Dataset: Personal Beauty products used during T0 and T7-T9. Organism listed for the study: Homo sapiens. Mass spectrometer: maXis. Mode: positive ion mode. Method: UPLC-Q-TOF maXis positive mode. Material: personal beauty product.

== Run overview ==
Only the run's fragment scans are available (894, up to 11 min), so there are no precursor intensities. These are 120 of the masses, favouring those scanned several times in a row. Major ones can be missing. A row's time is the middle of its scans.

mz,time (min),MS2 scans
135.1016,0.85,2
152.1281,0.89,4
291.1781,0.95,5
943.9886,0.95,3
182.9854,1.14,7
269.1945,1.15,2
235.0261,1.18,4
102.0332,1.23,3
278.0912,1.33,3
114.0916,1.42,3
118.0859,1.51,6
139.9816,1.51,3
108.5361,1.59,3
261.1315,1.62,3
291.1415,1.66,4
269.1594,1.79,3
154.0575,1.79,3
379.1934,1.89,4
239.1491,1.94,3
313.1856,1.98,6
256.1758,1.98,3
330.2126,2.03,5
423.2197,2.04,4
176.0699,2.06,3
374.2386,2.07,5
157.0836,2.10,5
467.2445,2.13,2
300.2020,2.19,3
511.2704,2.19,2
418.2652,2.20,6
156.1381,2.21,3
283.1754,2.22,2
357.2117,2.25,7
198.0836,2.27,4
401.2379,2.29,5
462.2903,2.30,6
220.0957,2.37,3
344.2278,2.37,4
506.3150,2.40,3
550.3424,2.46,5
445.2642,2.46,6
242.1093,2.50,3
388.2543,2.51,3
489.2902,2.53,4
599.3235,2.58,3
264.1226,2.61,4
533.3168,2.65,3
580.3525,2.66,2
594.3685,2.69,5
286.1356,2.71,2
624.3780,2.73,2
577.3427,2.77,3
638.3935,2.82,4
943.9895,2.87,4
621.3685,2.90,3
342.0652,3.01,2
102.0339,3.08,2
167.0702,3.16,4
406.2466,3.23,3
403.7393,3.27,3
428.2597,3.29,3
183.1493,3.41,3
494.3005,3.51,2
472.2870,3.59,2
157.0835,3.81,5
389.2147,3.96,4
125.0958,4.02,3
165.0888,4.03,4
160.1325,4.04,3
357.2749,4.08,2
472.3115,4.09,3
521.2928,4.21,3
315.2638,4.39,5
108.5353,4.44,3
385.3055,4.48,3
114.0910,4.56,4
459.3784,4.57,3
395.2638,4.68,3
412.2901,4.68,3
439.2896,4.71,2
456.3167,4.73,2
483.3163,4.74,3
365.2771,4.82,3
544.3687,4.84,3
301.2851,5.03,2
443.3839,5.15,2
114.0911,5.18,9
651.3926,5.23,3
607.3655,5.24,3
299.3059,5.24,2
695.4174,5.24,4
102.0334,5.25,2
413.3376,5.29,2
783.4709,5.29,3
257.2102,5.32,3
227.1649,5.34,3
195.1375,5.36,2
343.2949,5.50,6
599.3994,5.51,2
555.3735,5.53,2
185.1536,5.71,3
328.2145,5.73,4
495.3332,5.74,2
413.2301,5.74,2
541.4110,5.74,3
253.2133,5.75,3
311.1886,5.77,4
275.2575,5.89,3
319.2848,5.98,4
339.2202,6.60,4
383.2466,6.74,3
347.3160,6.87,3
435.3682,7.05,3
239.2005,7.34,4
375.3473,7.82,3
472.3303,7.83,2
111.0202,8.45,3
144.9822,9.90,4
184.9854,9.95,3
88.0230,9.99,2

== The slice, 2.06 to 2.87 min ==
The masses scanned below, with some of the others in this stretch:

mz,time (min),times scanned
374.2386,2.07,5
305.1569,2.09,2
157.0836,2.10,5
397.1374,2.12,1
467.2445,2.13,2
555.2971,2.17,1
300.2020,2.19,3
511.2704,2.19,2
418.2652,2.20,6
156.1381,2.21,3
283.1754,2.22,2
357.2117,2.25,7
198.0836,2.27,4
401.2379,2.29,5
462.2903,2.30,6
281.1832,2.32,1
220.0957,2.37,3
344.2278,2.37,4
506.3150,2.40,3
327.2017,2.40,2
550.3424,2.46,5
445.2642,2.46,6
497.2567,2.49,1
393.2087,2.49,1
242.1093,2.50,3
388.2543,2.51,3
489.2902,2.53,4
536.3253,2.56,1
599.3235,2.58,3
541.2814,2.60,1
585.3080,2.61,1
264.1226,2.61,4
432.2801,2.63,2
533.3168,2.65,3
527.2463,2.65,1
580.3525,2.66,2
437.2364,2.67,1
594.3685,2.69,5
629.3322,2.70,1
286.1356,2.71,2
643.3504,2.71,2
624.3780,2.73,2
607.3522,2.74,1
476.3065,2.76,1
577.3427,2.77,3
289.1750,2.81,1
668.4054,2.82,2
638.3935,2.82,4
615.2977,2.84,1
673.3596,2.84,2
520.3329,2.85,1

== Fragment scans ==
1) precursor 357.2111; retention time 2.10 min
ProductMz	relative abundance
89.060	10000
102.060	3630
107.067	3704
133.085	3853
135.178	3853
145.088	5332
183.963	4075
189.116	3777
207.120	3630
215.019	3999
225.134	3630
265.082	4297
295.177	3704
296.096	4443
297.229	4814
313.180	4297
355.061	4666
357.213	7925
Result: The ion is C15H33O9+. A better scan would help confirm this. Some main peaks are unassigned, so the spectrum may be mixed.

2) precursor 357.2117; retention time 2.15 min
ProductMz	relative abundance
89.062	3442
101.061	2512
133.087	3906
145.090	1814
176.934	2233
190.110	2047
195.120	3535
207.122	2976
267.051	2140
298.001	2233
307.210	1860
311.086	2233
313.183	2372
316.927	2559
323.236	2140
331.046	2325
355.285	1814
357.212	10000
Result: Best ion formula, uncertain: C15H33O9+. Some main peaks are unassigned, so the spectrum may be mixed.

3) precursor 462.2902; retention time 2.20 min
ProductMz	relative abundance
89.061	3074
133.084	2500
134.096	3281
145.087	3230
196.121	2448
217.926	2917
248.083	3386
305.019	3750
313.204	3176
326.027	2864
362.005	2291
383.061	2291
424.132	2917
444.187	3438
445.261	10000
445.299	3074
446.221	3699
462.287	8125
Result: Losses from the precursor: NH3 to 445.261. Low-mass fragments fit 89.061 C4H9O2+. Possible markers: 89.061 (polyethylene glycol unit).

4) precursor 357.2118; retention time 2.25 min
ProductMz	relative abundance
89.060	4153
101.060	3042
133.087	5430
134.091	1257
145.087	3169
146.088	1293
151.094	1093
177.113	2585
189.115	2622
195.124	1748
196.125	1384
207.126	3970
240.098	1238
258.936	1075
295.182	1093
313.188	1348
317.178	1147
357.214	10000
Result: Best ion formula, uncertain: C15H33O9+.

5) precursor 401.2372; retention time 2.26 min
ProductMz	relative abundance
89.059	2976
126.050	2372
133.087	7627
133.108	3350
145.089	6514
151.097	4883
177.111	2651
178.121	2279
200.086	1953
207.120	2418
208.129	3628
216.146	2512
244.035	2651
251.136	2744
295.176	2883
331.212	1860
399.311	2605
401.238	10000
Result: Best ion formula, uncertain: C17H37O10+.

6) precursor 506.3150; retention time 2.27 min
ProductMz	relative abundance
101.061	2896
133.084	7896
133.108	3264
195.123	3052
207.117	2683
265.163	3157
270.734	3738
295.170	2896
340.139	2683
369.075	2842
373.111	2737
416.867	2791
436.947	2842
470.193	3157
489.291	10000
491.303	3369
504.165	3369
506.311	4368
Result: Low-mass fragments fit 101.061 C5H9O2+.

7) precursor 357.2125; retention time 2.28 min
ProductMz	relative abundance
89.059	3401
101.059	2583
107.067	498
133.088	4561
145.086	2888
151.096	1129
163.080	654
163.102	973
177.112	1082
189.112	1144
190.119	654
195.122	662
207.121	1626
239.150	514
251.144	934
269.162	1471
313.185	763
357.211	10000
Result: Likely formula C15H32O9 ([M+H]+, ion C15H33O9+).
Annotated peaks:
  357.211: C15H33O9+ precursor
  313.185: C13H29O8+ loss of C2H4O
  239.150: C10H23O6+
  207.121: C9H19O5+
  195.122: C8H19O5+
  189.112: C9H17O4+
  177.112: C8H17O4+
  151.096: C6H15O4+
  145.086: C7H13O3+
  101.059: C5H9O2+
  89.059: C4H9O2+
Possible structures for C15H32O9 [M+H]+ (probability):
  1,3-bis[2-[2-(2-hydroxyethoxy)ethoxy]ethoxy]propan-2-ol, OCCOCCOCCOCC(O)COCCOCCOCCO (0.08)
  OCCOCCOCC(COCCOCCO)OCCOCCO (0.08)
  OCCOCCOCCOCCOCCOCCOCC(O)CO (0.04)
  other (0.80)

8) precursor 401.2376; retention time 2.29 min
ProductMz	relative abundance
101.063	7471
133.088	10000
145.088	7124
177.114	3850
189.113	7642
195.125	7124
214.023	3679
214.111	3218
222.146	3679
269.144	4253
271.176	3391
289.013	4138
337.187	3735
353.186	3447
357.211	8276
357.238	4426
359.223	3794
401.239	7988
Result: The ion is C17H37O10+. A better scan would help confirm this. Some main peaks are unassigned, so the spectrum may be mixed.

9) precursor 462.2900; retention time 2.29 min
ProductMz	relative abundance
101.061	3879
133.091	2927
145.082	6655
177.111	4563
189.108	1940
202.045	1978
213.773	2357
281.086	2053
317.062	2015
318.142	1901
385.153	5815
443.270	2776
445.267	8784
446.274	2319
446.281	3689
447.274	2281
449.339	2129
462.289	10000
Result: The ion is C19H44NO11+. A better scan would help confirm this. Some main peaks are unassigned, so the spectrum may be mixed.

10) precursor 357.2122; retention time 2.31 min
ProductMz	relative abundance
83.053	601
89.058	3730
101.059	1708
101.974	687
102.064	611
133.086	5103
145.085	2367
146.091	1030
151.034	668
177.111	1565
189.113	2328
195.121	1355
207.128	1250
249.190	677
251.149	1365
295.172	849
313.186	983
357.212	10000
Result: Likely formula C15H32O9 ([M+H]+, ion C15H33O9+).
Annotated peaks:
  357.212: C15H33O9+ precursor
  313.186: C13H29O8+ loss of C2H4O
  295.172: C13H27O7+ loss of C2H6O2
  251.149: C11H23O6+
  189.113: C9H17O4+
  177.111: C8H17O4+
  145.085: C7H13O3+
  133.086: C6H13O3+
  101.059: C5H9O2+
  89.058: C4H9O2+
Possible structures for C15H32O9 [M+H]+ (probability):
  1,3-bis[2-[2-(2-hydroxyethoxy)ethoxy]ethoxy]propan-2-ol, OCCOCCOCCOCC(O)COCCOCCOCCO (0.08)
  OCCOCCOCC(COCCOCCO)OCCOCCO (0.08)
  OCCOCCOCCOCCOCCOCCOCC(O)CO (0.04)
  other (0.80)

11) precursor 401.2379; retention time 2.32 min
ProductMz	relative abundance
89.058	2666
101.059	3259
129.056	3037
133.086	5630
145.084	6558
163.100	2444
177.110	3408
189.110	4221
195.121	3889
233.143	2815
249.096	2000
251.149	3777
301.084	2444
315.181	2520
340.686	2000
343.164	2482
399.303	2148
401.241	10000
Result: The ion is C17H37O10+. A better scan would help confirm this.

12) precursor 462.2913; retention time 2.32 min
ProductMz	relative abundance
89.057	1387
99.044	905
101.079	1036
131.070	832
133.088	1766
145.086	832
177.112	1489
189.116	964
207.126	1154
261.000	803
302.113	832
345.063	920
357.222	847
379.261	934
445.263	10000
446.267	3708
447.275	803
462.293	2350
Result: Likely formula C19H40O11 ([M+NH4]+, ion C19H44NO11+). A better scan would help confirm this.
Annotated peaks:
  462.293: C19H44NO11+ precursor
  445.263: C19H41O11+ loss of NH3
  177.112: C8H17O4+
  145.086: C7H13O3+
  131.070: C6H11O3+
  99.044: C5H7O2+

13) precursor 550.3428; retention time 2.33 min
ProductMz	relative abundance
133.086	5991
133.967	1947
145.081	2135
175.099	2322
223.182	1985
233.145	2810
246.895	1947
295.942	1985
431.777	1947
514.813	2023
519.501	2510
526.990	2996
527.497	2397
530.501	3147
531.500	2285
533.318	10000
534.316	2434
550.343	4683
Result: Losses from the precursor: NH3 to 533.318.

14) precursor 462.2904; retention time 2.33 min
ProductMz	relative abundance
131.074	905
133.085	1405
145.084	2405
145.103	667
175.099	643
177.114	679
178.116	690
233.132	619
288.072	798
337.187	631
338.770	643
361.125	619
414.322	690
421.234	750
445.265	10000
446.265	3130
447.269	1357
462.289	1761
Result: Likely formula C19H40O11 ([M+NH4]+, ion C19H44NO11+). A better scan would help confirm this.
Annotated peaks:
  462.289: C19H44NO11+ precursor
  445.265: C19H41O11+ loss of NH3
  233.132: C18H17+
  133.085: C6H13O3+

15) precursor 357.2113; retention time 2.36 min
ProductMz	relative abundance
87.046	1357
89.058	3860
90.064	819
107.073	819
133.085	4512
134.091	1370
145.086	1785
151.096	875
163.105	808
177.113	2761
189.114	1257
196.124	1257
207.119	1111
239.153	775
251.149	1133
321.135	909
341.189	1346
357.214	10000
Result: Best ion formula, uncertain: C15H33O9+.

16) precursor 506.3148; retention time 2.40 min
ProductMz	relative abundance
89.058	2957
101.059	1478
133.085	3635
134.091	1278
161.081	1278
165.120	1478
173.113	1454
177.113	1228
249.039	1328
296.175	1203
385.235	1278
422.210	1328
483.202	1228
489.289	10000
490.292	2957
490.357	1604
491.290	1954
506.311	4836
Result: Losses from the precursor: NH3 to 489.289. Low-mass fragments fit 89.058 C4H9O2+. Possible markers: 89.058 (polyethylene glycol unit).

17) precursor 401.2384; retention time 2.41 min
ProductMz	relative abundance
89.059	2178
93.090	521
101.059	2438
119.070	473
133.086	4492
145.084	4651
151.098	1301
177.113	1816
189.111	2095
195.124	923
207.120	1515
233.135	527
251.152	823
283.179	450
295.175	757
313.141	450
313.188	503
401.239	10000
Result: Likely formula C17H36O10 ([M+H]+, ion C17H37O10+).
Annotated peaks:
  401.239: C17H37O10+ precursor
  313.188: C13H29O8+ loss of C4H8O2
  295.175: C13H27O7+
  195.124: C8H19O5+
  189.111: C9H17O4+
  177.113: C8H17O4+
  151.098: C6H15O4+
  145.084: C7H13O3+
  133.086: C6H13O3+
  119.070: C5H11O3+
  101.059: C5H9O2+
  89.059: C4H9O2+

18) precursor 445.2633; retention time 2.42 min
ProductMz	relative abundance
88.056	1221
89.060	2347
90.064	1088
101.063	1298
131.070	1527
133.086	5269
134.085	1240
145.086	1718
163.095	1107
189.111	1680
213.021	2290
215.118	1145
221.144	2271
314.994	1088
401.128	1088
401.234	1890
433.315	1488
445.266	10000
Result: The ion is C19H41O11+. A better scan would help confirm this.

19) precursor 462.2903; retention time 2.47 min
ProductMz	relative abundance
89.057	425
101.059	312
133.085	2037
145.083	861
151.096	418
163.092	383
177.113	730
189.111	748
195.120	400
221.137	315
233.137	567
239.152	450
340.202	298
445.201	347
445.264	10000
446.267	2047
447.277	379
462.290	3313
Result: Likely formula C19H40O11 ([M+NH4]+, ion C19H44NO11+).
Annotated peaks:
  462.290: C19H44NO11+ precursor
  445.264: C19H41O11+ loss of NH3
  233.137: C11H21O5+
  189.111: C9H17O4+
  177.113: C8H17O4+
  151.096: C6H15O4+
  133.085: C6H13O3+
Possible structures for C19H40O11 [M+NH4]+ (probability):
  OCCOCCOCCOCCOCCOCC(O)COCCOCCOCCO (in silico) (0.06)
  OCCOCCOCCOCCOCC(O)COCCOCCOCCOCCO (in silico) (0.04)
  other (0.90)

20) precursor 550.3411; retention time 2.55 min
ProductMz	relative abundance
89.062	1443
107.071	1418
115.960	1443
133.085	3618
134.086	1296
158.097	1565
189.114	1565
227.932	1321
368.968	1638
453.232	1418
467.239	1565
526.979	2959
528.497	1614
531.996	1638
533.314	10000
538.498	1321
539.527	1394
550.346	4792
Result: Best ion formula, uncertain: C23H52NO13+. A better scan would help confirm this.

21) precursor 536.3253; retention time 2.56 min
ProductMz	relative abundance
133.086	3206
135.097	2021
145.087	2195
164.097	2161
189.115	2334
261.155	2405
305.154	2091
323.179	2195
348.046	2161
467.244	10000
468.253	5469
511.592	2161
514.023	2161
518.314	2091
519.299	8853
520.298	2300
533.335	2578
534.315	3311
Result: Losses from the precursor: NH3 to 519.299, H2O to 518.314.

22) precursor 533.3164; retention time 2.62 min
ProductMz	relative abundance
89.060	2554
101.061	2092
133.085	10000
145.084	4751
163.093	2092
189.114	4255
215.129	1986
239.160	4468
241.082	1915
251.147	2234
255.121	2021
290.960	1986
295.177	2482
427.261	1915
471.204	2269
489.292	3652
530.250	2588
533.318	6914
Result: Low-mass fragments fit 101.061 C5H9O2+, 89.060 C4H9O2+. Possible markers: 89.060 (polyethylene glycol unit).

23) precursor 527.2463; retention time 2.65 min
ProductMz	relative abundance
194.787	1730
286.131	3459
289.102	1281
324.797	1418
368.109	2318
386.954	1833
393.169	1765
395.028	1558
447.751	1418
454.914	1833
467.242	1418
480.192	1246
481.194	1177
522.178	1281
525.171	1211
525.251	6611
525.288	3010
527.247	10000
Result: Best ion formula, uncertain: C21H44KO12+. This ion alone may not settle the call.

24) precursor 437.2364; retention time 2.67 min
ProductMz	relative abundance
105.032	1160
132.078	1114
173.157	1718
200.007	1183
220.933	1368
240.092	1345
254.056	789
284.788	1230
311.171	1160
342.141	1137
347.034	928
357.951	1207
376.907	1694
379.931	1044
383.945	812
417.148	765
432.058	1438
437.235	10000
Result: Best ion formula, uncertain: C18H38NaO10+. This ion alone may not settle the call.

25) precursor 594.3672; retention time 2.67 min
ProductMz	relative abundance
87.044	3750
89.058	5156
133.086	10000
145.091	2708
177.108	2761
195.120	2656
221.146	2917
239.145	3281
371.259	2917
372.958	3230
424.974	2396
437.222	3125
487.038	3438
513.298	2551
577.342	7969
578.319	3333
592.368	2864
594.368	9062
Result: Losses from the precursor: NH3 to 577.342. Low-mass fragments fit 89.058 C4H9O2+, 87.044 C4H7O2+. Possible markers: 89.058 (polyethylene glycol unit). Ranked ion formulas (unconfirmed): C29H56NO9S+ 0.11.

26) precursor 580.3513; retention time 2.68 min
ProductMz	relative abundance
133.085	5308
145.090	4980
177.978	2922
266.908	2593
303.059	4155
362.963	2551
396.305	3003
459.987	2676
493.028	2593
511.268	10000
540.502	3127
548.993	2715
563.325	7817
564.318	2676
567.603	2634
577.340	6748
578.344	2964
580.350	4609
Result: Losses from the precursor: NH3 to 563.325.

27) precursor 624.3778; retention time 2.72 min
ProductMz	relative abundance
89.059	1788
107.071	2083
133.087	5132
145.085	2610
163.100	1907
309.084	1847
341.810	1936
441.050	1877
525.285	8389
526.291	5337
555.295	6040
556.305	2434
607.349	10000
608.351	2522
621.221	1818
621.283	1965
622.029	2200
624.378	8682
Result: Losses from the precursor: NH3 to 607.349. Low-mass fragments fit 89.059 C4H9O2+. Possible markers: 89.059 (polyethylene glycol unit). Ranked ion formulas (unconfirmed): C33H54NO10+ 0.12.

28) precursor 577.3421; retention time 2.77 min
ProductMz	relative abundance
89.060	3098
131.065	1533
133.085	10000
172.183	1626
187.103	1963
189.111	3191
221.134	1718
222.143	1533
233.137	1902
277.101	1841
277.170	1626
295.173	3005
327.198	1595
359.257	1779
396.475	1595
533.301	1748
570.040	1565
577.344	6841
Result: Low-mass fragments fit 89.060 C4H9O2+. Possible markers: 89.060 (polyethylene glycol unit).

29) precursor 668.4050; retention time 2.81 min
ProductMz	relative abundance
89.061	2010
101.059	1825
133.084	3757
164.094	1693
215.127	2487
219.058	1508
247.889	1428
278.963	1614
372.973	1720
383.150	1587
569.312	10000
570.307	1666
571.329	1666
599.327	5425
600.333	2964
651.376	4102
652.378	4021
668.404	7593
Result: Losses from the precursor: NH3 to 651.376. Low-mass fragments fit 89.061 C4H9O2+. Possible markers: 89.061 (polyethylene glycol unit).

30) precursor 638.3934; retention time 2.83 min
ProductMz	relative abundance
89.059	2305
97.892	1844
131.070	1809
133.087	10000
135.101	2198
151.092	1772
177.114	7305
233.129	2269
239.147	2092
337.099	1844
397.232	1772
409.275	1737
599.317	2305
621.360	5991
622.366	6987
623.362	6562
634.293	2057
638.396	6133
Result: Low-mass fragments fit 135.101 C6H15O3+, 89.059 C4H9O2+. Possible markers: 89.059 (polyethylene glycol unit).

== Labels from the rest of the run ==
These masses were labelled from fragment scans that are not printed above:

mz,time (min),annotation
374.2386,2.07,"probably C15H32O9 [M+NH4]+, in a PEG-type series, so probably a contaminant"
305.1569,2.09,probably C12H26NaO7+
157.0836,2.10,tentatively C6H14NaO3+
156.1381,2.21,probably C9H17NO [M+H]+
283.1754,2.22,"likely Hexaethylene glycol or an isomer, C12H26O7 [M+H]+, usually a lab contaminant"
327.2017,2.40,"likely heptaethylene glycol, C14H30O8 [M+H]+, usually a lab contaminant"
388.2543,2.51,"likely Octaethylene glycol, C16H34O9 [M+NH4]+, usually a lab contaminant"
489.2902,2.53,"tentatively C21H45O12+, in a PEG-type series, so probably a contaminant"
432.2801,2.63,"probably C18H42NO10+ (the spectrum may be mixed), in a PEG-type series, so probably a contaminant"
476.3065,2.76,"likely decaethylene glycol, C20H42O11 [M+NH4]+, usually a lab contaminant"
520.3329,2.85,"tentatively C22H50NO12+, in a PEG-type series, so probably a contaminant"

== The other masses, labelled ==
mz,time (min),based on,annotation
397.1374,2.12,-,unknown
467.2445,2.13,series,"likely a PEG-type polymer or detergent, in a series with steps of C2H4O"
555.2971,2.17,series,"likely a PEG-type polymer or detergent, in a series with steps of C2H4O"
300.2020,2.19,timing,"probably [M+NH4]+ of the molecule that gives 283.1754 (likely Hexaethylene glycol or an isomer), usually a lab contaminant"
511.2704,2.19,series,"likely a PEG-type polymer or detergent, in a series with steps of C2H4O"
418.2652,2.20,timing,"probably [M+NH4]+ of the molecule that gives 401.2379 (C17H36O10), in a PEG-type series, so probably a contaminant"
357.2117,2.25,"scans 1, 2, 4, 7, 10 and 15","probably C15H32O9 [M+H]+, in a PEG-type series, so probably a contaminant"
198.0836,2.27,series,"likely a PEG-type polymer or detergent, in a series with steps of C2H4O"
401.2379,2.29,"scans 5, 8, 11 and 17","probably C17H36O10 [M+H]+, in a PEG-type series, so probably a contaminant"
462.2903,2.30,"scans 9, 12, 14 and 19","probably C19H40O11 [M+NH4]+, in a PEG-type series, so probably a contaminant"
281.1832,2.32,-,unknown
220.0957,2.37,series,"likely a PEG-type polymer or detergent, in a series with steps of C2H4O"
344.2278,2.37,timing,"probably [M+NH4]+ of the molecule that gives 327.2017 (likely heptaethylene glycol), usually a lab contaminant"
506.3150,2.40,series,"likely a PEG-type polymer or detergent, in a series with steps of C2H4O"
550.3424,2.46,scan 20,"tentatively C23H52NO13+, in a PEG-type series, so probably a contaminant"
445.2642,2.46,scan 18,"probably C19H41O11+, in a PEG-type series, so probably a contaminant"
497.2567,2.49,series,"likely a PEG-type polymer or detergent, in a series with steps of C2H4O"
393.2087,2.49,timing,"probably [M+Na]+ of the molecule that gives 388.2543 (likely Octaethylene glycol), usually a lab contaminant"
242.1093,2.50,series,"likely a PEG-type polymer or detergent, in a series with steps of C2H4O"
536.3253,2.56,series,"likely a PEG-type polymer or detergent, in a series with steps of C2H4O"
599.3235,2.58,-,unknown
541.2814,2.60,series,"likely a PEG-type polymer or detergent, in a series with steps of C2H4O"
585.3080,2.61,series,"likely a PEG-type polymer or detergent, in a series with steps of C2H4O"
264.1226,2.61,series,"likely a PEG-type polymer or detergent, in a series with steps of C2H4O"
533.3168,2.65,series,"likely a PEG-type polymer or detergent, in a series with steps of C2H4O"
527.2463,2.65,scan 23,tentatively C21H44KO12+
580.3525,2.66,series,"likely a PEG-type polymer or detergent, in a series with steps of C2H4O"
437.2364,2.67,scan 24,tentatively C18H38NaO10+
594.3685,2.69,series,"likely a PEG-type polymer or detergent, in a series with steps of C2H4O"
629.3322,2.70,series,"likely a PEG-type polymer or detergent, in a series with steps of C2H4O"
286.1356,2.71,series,"likely a PEG-type polymer or detergent, in a series with steps of C2H4O"
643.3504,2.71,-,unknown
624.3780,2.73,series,"likely a PEG-type polymer or detergent, in a series with steps of C2H4O"
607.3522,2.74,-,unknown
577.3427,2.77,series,"likely a PEG-type polymer or detergent, in a series with steps of C2H4O"
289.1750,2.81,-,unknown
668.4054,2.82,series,"likely a PEG-type polymer or detergent, in a series with steps of C2H4O"
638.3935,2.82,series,"likely a PEG-type polymer or detergent, in a series with steps of C2H4O"
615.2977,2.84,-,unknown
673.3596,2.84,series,"likely a PEG-type polymer or detergent, in a series with steps of C2H4O"

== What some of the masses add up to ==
- At 2.22 min, 2 masses probably come from one molecule, likely Hexaethylene glycol or an isomer (C12H26O7), usually a lab contaminant: 283.1754 [M+H]+ and 300.2020 [M+NH4]+.
- At 2.29 min, 2 masses probably come from one molecule, C17H36O10, in a PEG-type series, so probably a contaminant: 401.2379 [M+H]+ and 418.2652 [M+NH4]+.
- At 2.40 min, 2 masses probably come from one molecule, likely heptaethylene glycol (C14H30O8), usually a lab contaminant: 327.2017 [M+H]+ and 344.2278 [M+NH4]+.
- At 2.51 min, 2 masses probably come from one molecule, likely Octaethylene glycol (C16H34O9), usually a lab contaminant: 388.2543 [M+NH4]+ and 393.2087 [M+Na]+.